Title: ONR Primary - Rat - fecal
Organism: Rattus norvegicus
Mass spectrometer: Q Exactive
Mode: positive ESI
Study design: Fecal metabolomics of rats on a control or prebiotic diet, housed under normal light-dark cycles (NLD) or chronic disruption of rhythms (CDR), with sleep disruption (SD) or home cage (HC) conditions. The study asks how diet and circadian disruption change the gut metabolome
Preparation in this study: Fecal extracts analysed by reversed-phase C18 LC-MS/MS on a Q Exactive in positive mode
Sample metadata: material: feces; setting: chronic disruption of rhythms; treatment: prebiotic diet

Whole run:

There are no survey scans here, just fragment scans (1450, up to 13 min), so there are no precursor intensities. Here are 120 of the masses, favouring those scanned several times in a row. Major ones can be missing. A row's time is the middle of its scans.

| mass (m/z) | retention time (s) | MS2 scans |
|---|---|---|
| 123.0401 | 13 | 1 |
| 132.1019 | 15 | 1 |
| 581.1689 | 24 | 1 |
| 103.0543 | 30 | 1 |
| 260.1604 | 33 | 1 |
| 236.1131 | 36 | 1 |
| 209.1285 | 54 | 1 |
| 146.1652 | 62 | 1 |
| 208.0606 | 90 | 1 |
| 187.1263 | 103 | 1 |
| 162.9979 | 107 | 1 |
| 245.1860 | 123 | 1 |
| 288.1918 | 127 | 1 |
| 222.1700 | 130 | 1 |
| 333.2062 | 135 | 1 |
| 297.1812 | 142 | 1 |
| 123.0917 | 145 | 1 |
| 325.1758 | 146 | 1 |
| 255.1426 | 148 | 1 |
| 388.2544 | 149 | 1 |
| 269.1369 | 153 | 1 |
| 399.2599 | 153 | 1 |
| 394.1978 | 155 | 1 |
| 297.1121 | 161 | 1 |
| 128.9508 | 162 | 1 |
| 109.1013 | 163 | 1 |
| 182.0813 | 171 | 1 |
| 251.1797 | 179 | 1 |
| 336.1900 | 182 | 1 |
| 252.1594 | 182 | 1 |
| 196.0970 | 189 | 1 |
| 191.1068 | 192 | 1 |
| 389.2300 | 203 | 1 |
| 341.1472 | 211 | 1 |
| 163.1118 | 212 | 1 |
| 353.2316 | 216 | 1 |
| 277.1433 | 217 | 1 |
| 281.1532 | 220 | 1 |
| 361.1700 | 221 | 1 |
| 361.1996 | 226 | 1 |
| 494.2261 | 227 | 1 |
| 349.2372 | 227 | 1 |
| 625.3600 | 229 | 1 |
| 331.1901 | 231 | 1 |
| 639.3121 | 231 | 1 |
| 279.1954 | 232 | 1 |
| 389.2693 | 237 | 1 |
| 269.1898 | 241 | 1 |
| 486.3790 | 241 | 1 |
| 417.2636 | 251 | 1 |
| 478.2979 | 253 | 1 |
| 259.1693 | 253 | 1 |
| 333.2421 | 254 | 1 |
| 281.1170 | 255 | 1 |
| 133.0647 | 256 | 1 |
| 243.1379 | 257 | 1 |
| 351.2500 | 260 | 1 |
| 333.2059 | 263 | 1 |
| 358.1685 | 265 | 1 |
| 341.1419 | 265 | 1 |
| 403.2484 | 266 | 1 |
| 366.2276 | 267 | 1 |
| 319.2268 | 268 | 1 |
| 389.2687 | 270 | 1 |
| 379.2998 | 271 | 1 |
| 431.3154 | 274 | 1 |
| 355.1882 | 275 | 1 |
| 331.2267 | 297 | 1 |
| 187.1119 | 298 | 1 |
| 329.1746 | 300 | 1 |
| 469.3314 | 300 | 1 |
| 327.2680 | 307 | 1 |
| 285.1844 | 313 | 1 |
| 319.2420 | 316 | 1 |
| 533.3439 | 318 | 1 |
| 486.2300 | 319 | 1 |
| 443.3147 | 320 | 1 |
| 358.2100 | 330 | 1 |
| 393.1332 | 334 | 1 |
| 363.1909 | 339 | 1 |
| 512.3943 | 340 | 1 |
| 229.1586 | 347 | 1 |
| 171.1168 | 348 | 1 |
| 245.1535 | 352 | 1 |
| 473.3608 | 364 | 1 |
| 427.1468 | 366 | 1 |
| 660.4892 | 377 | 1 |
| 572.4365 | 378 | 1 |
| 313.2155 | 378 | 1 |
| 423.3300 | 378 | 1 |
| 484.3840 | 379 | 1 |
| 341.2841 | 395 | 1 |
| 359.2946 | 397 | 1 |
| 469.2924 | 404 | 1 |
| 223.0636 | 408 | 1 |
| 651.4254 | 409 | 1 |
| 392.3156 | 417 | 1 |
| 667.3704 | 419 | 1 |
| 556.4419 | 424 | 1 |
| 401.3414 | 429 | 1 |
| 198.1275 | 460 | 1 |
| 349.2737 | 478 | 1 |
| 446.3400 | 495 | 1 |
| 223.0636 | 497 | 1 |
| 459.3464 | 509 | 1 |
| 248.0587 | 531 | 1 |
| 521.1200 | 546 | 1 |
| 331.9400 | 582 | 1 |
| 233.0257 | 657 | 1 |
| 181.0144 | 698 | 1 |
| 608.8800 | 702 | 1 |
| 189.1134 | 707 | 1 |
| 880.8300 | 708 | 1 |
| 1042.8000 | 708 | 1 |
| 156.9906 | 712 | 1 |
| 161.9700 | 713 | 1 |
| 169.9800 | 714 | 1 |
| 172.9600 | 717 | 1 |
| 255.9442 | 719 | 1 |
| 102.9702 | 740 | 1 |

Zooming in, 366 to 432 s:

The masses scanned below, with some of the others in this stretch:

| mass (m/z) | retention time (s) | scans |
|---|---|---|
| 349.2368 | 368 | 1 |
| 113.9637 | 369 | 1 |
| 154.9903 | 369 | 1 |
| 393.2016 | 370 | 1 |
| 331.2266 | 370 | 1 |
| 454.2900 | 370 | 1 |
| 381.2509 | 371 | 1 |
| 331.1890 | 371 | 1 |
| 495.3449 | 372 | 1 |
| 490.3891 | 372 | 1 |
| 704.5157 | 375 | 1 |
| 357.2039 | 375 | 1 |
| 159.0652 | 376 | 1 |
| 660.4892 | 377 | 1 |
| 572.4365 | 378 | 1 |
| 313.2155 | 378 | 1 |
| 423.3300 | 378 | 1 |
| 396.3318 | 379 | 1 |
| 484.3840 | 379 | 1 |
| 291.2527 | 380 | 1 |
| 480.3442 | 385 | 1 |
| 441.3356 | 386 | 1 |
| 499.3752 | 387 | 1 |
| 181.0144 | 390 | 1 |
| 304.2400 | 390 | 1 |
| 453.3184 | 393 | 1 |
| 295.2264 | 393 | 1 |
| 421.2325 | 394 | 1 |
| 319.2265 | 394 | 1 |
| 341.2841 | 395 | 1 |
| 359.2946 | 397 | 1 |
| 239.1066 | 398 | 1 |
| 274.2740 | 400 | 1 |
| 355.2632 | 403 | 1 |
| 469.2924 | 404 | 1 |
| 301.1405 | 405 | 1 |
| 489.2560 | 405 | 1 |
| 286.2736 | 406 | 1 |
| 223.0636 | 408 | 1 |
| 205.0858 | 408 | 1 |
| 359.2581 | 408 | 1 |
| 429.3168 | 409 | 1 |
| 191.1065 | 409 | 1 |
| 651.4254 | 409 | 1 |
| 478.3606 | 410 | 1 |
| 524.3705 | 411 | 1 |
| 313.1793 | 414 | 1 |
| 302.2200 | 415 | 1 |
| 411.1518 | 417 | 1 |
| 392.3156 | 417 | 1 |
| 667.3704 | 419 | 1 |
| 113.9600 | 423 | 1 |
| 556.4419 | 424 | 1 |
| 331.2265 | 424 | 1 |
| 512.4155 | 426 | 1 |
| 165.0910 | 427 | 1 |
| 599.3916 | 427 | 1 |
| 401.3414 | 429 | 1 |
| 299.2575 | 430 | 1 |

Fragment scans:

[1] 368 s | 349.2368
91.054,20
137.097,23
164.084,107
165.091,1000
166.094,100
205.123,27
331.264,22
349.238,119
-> [M+H]+ of C21H32O4; best candidate, uncertain: 7'-Carboxy-alpha-chromanol, Cc1c(C)c2c(c(C)c1O)CCC(C)(CCCC(C)CCC(=O)O)O2.
Peak formulas, by exact mass:
- 349.238: precursor
- 165.091: C10H13O2+
- 164.084: C10H12O2+•
Structure candidates for C21H32O4 [M+H]+, most likely first:
- 7'-Carboxy-alpha-chromanol, Cc1c(C)c2c(c(C)c1O)CCC(C)(CCCC(C)CCC(=O)O)O2 68%
- not listed 32%

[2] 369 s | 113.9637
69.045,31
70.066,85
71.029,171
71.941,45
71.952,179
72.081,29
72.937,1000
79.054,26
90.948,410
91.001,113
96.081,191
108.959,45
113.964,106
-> Likely iron adduct ion: FeC2H4NO+.

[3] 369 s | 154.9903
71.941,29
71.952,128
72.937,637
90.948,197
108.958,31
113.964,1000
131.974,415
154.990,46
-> Reads as inorganic or metal-containing ion.

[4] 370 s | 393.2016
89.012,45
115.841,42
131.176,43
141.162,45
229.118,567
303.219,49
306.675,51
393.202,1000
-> Elutes with scan 1, and together they fit one molecule, C21H32O4, as [M+H]+ there and [M+2Na-H]+ here. From this scan alone: Ion formula probably C20H29N2O6+. A better scan would help confirm this.
Peak formulas, by exact mass:
- 393.202: precursor
- 229.118: C10H17N2O4+

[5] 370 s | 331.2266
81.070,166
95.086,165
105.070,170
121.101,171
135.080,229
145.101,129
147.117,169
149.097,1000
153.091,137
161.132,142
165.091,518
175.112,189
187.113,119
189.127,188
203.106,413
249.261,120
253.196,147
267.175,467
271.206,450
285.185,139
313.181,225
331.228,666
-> Likely formula C21H30O3 ([M+H]+, ion C21H31O3+).
Peak formulas, by exact mass:
- 331.228: precursor
- 285.185: C19H25O2+
- 271.206: C19H27O+
- 267.175: C19H23O+
- 253.196: C19H25+
- 203.106: C13H15O2+
- 189.127: C13H17O+
- 187.113: C13H15O+
- 175.112: C12H15O+
- 165.091: C10H13O2+
- 161.132: C12H17+
- 153.091: C9H13O2+
- 149.097: C10H13O+
- 147.117: C11H15+
- 145.101: C11H13+
- 135.080: C9H11O+
- 121.101: C9H13+
- 105.070: C8H9+
- 95.086: C7H11+
- 81.070: C6H9+

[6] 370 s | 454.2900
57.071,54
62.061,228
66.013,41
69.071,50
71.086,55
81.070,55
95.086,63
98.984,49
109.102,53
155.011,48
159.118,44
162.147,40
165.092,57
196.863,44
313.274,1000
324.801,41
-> Probably LPE 16:0, C21H44NO7P, as [M+H]+.
Peak formulas, by exact mass:
- 313.274: C19H37O3+
- 165.092: C10H13O2+
- 159.118: C12H15+
- 155.011: C3H8O5P+
- 109.102: C8H13+
- 98.984: H4O4P+
- 95.086: C7H11+
- 81.070: C6H9+
- 71.086: C5H11+
- 69.071: C5H9+
- 62.061: C2H8NO+
- 57.071: C4H9+

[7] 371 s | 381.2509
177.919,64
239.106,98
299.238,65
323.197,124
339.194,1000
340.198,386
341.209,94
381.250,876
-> The ion is C22H34N2NaO2+. This ion alone may not settle the call. Some main peaks are unassigned, so the spectrum may be mixed.

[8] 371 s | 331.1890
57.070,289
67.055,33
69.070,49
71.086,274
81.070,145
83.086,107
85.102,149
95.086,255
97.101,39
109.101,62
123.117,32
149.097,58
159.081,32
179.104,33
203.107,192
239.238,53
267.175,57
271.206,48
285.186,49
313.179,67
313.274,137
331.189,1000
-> Neutral losses: H2O to 313.179. Ranked ion formulas (unconfirmed): C20H27O4+, score 0.84. Assuming C20H27O4+: peaks explained: 313.179 C20H25O3+, 285.186 C19H25O2+, 267.175 C19H23O+, 203.107 C13H15O2+, 159.081 C11H11O+, 149.097 C10H13O+, 123.117 C9H15+, 109.101 C8H13+, 97.101 C7H13+, 95.086 C7H11+, 85.102 C6H13+, 83.086 C6H11+, 81.070 C6H9+, 71.086 C5H11+, 69.070 C5H9+, 67.055 C5H7+, 57.070 C4H9+.

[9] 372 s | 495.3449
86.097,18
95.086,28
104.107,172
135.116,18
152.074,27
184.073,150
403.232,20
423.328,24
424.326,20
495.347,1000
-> Low-mass fragments fit 104.107 C5H14NO+, 95.086 C7H11+, 86.097 C5H12N+.

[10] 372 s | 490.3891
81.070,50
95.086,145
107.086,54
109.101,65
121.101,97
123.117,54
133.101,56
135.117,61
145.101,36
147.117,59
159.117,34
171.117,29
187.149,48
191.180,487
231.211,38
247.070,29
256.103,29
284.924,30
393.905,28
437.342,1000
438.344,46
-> Likely formula C30H48O4 ([M+NH4]+, ion C30H52NO4+).
Peak formulas, by exact mass:
- 437.342: C30H45O2+
- 191.180: C14H23+
- 187.149: C14H19+
- 147.117: C11H15+
- 135.117: C10H15+
- 133.101: C10H13+
- 123.117: C9H15+
- 121.101: C9H13+
- 109.101: C8H13+
- 107.086: C8H11+
- 95.086: C7H11+
- 81.070: C6H9+

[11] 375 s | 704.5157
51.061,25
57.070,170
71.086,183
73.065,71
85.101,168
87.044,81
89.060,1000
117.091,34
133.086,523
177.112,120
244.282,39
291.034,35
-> Tentatively CCCCCCCCCCOCCOCCOCCOCCOCCOCCOCCOCCOCCOCCOCCOCCO or a related isomer (C34H70O13, [M+NH4]+). Likely class: Organooxygen compounds.
Peak formulas, by exact mass:
- 177.112: C8H17O4+
- 133.086: C6H13O3+
- 89.060: C4H9O2+
- 87.044: C4H7O2+
- 85.101: C6H13+
- 73.065: C4H9O+
- 71.086: C5H11+
- 57.070: C4H9+

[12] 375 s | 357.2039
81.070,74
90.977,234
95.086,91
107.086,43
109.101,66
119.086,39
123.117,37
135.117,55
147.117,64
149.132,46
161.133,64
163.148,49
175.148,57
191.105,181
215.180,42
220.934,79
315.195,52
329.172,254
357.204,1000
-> Likely formula C20H30O4 ([M+Na]+, ion C20H30NaO4+). A better scan would help confirm this.
Peak formulas, by exact mass:
- 357.204: precursor
- 329.172: C18H26NaO4+
- 215.180: C16H23+
- 191.105: C10H16NaO2+
- 175.148: C13H19+
- 163.148: C12H19+
- 161.133: C12H17+
- 149.132: C11H17+
- 147.117: C11H15+
- 135.117: C10H15+
- 123.117: C9H15+
- 119.086: C9H11+
- 109.101: C8H13+
- 107.086: C8H11+
- 95.086: C7H11+
- 81.070: C6H9+

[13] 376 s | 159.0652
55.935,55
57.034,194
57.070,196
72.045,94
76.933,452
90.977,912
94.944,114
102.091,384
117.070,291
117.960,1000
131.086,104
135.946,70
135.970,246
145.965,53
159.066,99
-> Ion formula probably C7H11O4+. Some main peaks are unassigned, so the spectrum may be mixed.

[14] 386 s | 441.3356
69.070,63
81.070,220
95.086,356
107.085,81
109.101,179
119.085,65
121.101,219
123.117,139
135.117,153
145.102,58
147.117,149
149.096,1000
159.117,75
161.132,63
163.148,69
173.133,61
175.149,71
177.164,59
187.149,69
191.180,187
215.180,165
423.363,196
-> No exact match. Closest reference: Trametenolic acid, CC(C)=CCCC(C(=O)O)C1CCC2(C)C3=C(CCC12C)C1(C)CCC(O)C(C)(C)C1CC3 ([M+H-H2O]+ 439.3571), shifted by +1.9793 (+O -CH2). (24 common, 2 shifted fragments) Ion formula C29H45O3+. The formula is firmer than the structure.
Peak formulas, by exact mass:
- 191.180: C14H23+
- 187.149: C14H19+
- 175.149: C13H19+
- 173.133: C13H17+
- 161.132: C12H17+
- 159.117: C12H15+
- 149.096: C10H13O+
- 147.117: C11H15+
- 145.102: C11H13+
- 135.117: C10H15+
- 123.117: C9H15+
- 121.101: C9H13+
- 119.085: C9H11+
- 109.101: C8H13+
- 107.085: C8H11+
- 95.086: C7H11+
- 81.070: C6H9+
- 69.070: C5H9+

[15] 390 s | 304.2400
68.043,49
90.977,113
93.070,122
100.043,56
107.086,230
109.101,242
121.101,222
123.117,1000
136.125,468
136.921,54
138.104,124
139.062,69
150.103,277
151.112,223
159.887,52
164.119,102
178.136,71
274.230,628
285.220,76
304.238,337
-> Neutral losses: CH2O to 274.230. Low-mass fragments fit 151.112 C10H15O+, 123.117 C9H15+, 121.101 C9H13+, 109.101 C8H13+, 107.086 C8H11+, 93.070 C7H9+.

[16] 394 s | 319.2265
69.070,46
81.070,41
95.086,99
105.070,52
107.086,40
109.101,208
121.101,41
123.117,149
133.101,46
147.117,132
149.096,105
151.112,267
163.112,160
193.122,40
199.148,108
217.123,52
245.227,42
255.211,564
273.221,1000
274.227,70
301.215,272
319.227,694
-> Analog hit: 7-hydroxy-1,4a-dimethyl-9-oxo-7-propan-2-yl-2,3,4,4b,5,6,10,10a-octahydrophenanthrene-1-carboxylic acid | CC(C)C1(O)C=C2C(=O)CC3C(C)(C(=O)O)CCCC3(C)C2CC1 | [M+H-H2O]+ | delta +2.0157 | +H2. (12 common, 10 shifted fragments) Ion formula C20H31O3+. The formula is firmer than the structure.
Peak formulas, by exact mass:
- 319.227: precursor
- 273.221: C19H29O+
- 255.211: C19H27+
- 245.227: C18H29+
- 199.148: C15H19+
- 163.112: C11H15O+
- 151.112: C10H15O+
- 149.096: C10H13O+
- 147.117: C11H15+
- 133.101: C10H13+
- 123.117: C9H15+
- 121.101: C9H13+
- 109.101: C8H13+
- 107.086: C8H11+
- 95.086: C7H11+
- 81.070: C6H9+

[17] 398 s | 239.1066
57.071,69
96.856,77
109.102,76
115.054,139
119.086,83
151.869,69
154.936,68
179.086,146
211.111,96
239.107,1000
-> [M+H]+ of C16H14O2; best candidate, uncertain: Cinnamyl benzoate, O=C(OCC=Cc1ccccc1)c1ccccc1.
Peak formulas, by exact mass:
- 239.107: precursor
- 211.111: C15H15O+
- 179.086: C14H11+
- 119.086: C9H11+
- 115.054: C9H7+
- 57.071: C4H9+
Structure candidates for C16H14O2 [M+H]+, most likely first:
- Cinnamyl benzoate, O=C(OCC=Cc1ccccc1)c1ccccc1 59%
- not listed 41%

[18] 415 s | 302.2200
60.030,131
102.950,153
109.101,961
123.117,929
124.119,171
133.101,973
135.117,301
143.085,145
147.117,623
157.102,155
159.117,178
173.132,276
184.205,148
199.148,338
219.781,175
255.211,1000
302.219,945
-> Ion formula probably C20H29O2+. The selected precursor is its M+1 isotope peak.

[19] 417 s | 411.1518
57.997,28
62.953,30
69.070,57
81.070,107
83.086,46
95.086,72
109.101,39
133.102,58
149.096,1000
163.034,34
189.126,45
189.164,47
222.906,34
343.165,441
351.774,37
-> Low-mass fragments fit 149.096 C10H13O+, 133.102 C10H13+, 95.086 C7H11+, 81.070 C6H9+, 69.070 C5H9+.

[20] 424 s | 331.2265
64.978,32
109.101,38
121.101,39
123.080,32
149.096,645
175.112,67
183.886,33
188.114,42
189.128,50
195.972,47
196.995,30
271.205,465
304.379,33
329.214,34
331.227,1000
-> Likely formula C21H30O3 ([M+H]+, ion C21H31O3+).
Peak formulas, by exact mass:
- 331.227: precursor
- 271.205: C19H27O+
- 189.128: C13H17O+
- 175.112: C12H15O+
- 149.096: C10H13O+
- 123.080: C8H11O+
- 121.101: C9H13+
- 109.101: C8H13+
Structure candidates for C21H30O3 [M+H]+, most likely first:
- Totarol-19-Carboxylic Acid, Methyl Ester, COC(=O)C1(C)CCCC2(C)c3ccc(O)c(C(C)C)c3CCC12 17%
- COC(=O)C1(C)CCCC2(C)C1CCC1=CC(=O)C3(C)CCC12C3 10%
- COC(=O)C1(C)CCCC2(C)c3cc(O)c(C(C)C)cc3CCC12 6%
- COC(=O)C1(C)CCCC2(C)c3cc(O)cc(C(C)C)c3CCC12 6%
- CCCc1cc2c(cc1O)C1(C)CCCC(C)(C(=O)OC)C1CC2 4%
- not listed 57%

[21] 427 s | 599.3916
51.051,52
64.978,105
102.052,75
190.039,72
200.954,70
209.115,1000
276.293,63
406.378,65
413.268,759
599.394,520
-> Likely formula C34H56O7 ([M+Na]+, ion C34H56NaO7+). Likely class: Steroids and steroid derivatives.
Peak formulas, by exact mass:
- 599.394: precursor
- 209.115: C10H18NaO3+

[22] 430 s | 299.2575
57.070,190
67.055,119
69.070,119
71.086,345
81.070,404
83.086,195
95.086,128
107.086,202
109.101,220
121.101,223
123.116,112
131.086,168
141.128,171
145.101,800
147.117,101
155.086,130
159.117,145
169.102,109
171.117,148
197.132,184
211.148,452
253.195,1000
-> The ion is C18H35O3+.
Peak formulas, by exact mass:
- 159.117: C12H15+
- 147.117: C11H15+
- 145.101: C11H13+
- 141.128: C9H17O+
- 131.086: C10H11+
- 123.116: C9H15+
- 121.101: C9H13+
- 109.101: C8H13+
- 107.086: C8H11+
- 95.086: C7H11+
- 83.086: C6H11+
- 81.070: C6H9+
- 71.086: C5H11+
- 69.070: C5H9+
- 67.055: C5H7+
- 57.070: C4H9+
Structure candidates for C18H34O3 [M+H]+, most likely first:
- 10-Oxooctadecanoic acid, CCCCCCCCC(=O)CCCCCCCCC(=O)O 9%
- FA 18:1+1O, CCCCCCCCC1OC1CCCCCCCC(=O)O 6%
- not listed 85%

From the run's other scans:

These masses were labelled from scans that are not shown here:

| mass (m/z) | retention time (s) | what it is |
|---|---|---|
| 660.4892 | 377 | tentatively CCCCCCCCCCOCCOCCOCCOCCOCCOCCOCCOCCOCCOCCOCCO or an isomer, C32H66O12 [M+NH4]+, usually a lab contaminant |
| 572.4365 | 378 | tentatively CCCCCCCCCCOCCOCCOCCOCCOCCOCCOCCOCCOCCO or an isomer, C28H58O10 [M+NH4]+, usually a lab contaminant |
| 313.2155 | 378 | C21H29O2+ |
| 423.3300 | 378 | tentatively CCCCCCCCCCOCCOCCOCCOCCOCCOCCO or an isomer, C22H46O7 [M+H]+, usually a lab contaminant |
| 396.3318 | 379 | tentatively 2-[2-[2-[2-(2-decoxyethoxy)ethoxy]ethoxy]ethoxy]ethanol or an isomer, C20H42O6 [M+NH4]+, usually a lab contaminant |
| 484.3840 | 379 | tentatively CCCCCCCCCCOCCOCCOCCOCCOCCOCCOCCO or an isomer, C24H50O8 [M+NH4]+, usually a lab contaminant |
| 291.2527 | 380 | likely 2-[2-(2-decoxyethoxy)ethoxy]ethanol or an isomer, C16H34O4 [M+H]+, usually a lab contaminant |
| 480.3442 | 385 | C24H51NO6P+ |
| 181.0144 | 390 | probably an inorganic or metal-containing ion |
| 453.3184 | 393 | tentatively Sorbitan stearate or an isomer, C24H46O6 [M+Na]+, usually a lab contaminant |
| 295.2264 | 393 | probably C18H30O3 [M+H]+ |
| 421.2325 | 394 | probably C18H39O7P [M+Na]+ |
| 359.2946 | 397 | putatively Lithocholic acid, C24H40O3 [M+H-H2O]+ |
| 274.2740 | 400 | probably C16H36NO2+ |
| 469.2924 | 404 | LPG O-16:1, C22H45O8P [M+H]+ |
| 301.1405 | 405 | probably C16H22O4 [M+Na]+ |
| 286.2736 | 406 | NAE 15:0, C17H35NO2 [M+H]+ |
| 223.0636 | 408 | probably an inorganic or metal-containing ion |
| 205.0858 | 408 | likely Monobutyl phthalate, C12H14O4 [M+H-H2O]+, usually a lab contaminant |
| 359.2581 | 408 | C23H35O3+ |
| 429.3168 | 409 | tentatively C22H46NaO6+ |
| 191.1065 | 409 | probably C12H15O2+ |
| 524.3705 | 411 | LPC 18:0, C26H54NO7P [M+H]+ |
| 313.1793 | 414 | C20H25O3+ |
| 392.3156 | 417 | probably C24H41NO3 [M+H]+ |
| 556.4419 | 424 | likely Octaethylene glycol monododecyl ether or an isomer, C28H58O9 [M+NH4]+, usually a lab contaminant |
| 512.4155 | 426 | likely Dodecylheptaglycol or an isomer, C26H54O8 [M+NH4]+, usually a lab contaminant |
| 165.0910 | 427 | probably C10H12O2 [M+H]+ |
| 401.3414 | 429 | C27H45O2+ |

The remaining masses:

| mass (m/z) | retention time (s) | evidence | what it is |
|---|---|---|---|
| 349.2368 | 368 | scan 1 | tentatively 7'-Carboxy-alpha-chromanol, C21H32O4 [M+H]+ |
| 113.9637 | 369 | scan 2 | probably an iron adduct ion |
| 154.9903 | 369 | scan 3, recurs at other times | probably an inorganic or metal-containing ion (perhaps background, or a peak's tail) |
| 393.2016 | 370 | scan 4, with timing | tentatively C20H29N2O6+, though it may just be [M+2Na-H]+ of the molecule that gives 349.2368 (tentatively 7'-Carboxy-alpha-chromanol) |
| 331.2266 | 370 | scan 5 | probably C21H30O3 [M+H]+ |
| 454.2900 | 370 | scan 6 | likely LPE 16:0, C21H44NO7P [M+H]+ |
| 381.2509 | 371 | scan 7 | probably C22H34N2NaO2+ (the spectrum may be mixed) |
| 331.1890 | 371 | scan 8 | no label |
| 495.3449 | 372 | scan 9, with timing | probably [M+Na]+ of the molecule that gives 490.3891 (C30H48O4) |
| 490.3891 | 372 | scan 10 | probably C30H48O4 [M+NH4]+ |
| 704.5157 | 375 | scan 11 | tentatively CCCCCCCCCCOCCOCCOCCOCCOCCOCCOCCOCCOCCOCCOCCOCCO or an isomer, C34H70O13 [M+NH4]+, usually a lab contaminant |
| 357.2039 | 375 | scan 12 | probably C20H30O4 [M+Na]+ |
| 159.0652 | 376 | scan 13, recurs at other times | tentatively C7H11O4+ (the spectrum may be mixed) (perhaps background, or a peak's tail) |
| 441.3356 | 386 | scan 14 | C29H45O3+ |
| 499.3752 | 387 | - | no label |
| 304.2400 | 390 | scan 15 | no label |
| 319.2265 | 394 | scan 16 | C20H31O3+ |
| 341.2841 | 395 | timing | probably [M+H-2H2O]+ of the molecule that gives 359.2946 (putatively Lithocholic acid) |
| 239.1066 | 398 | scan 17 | tentatively Cinnamyl benzoate, C16H14O2 [M+H]+ |
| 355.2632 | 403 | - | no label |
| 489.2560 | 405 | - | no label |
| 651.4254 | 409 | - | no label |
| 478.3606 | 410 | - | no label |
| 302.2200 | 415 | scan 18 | perhaps an isotope peak of C20H29O2+ |
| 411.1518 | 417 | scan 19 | no label |
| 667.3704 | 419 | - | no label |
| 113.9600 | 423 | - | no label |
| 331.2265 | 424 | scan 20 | probably C21H30O3 [M+H]+ |
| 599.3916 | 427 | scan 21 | probably C34H56O7 [M+Na]+ |
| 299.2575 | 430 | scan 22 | C18H35O3+ |

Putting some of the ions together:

- At 372 s, 2 masses probably come from one molecule, C30H48O4: 490.3891 [M+NH4]+ and 495.3449 [M+Na]+.
- At 397 s, 2 masses probably come from one molecule, putatively Lithocholic acid (C24H40O3): 359.2946 [M+H-H2O]+ and 341.2841 [M+H-2H2O]+.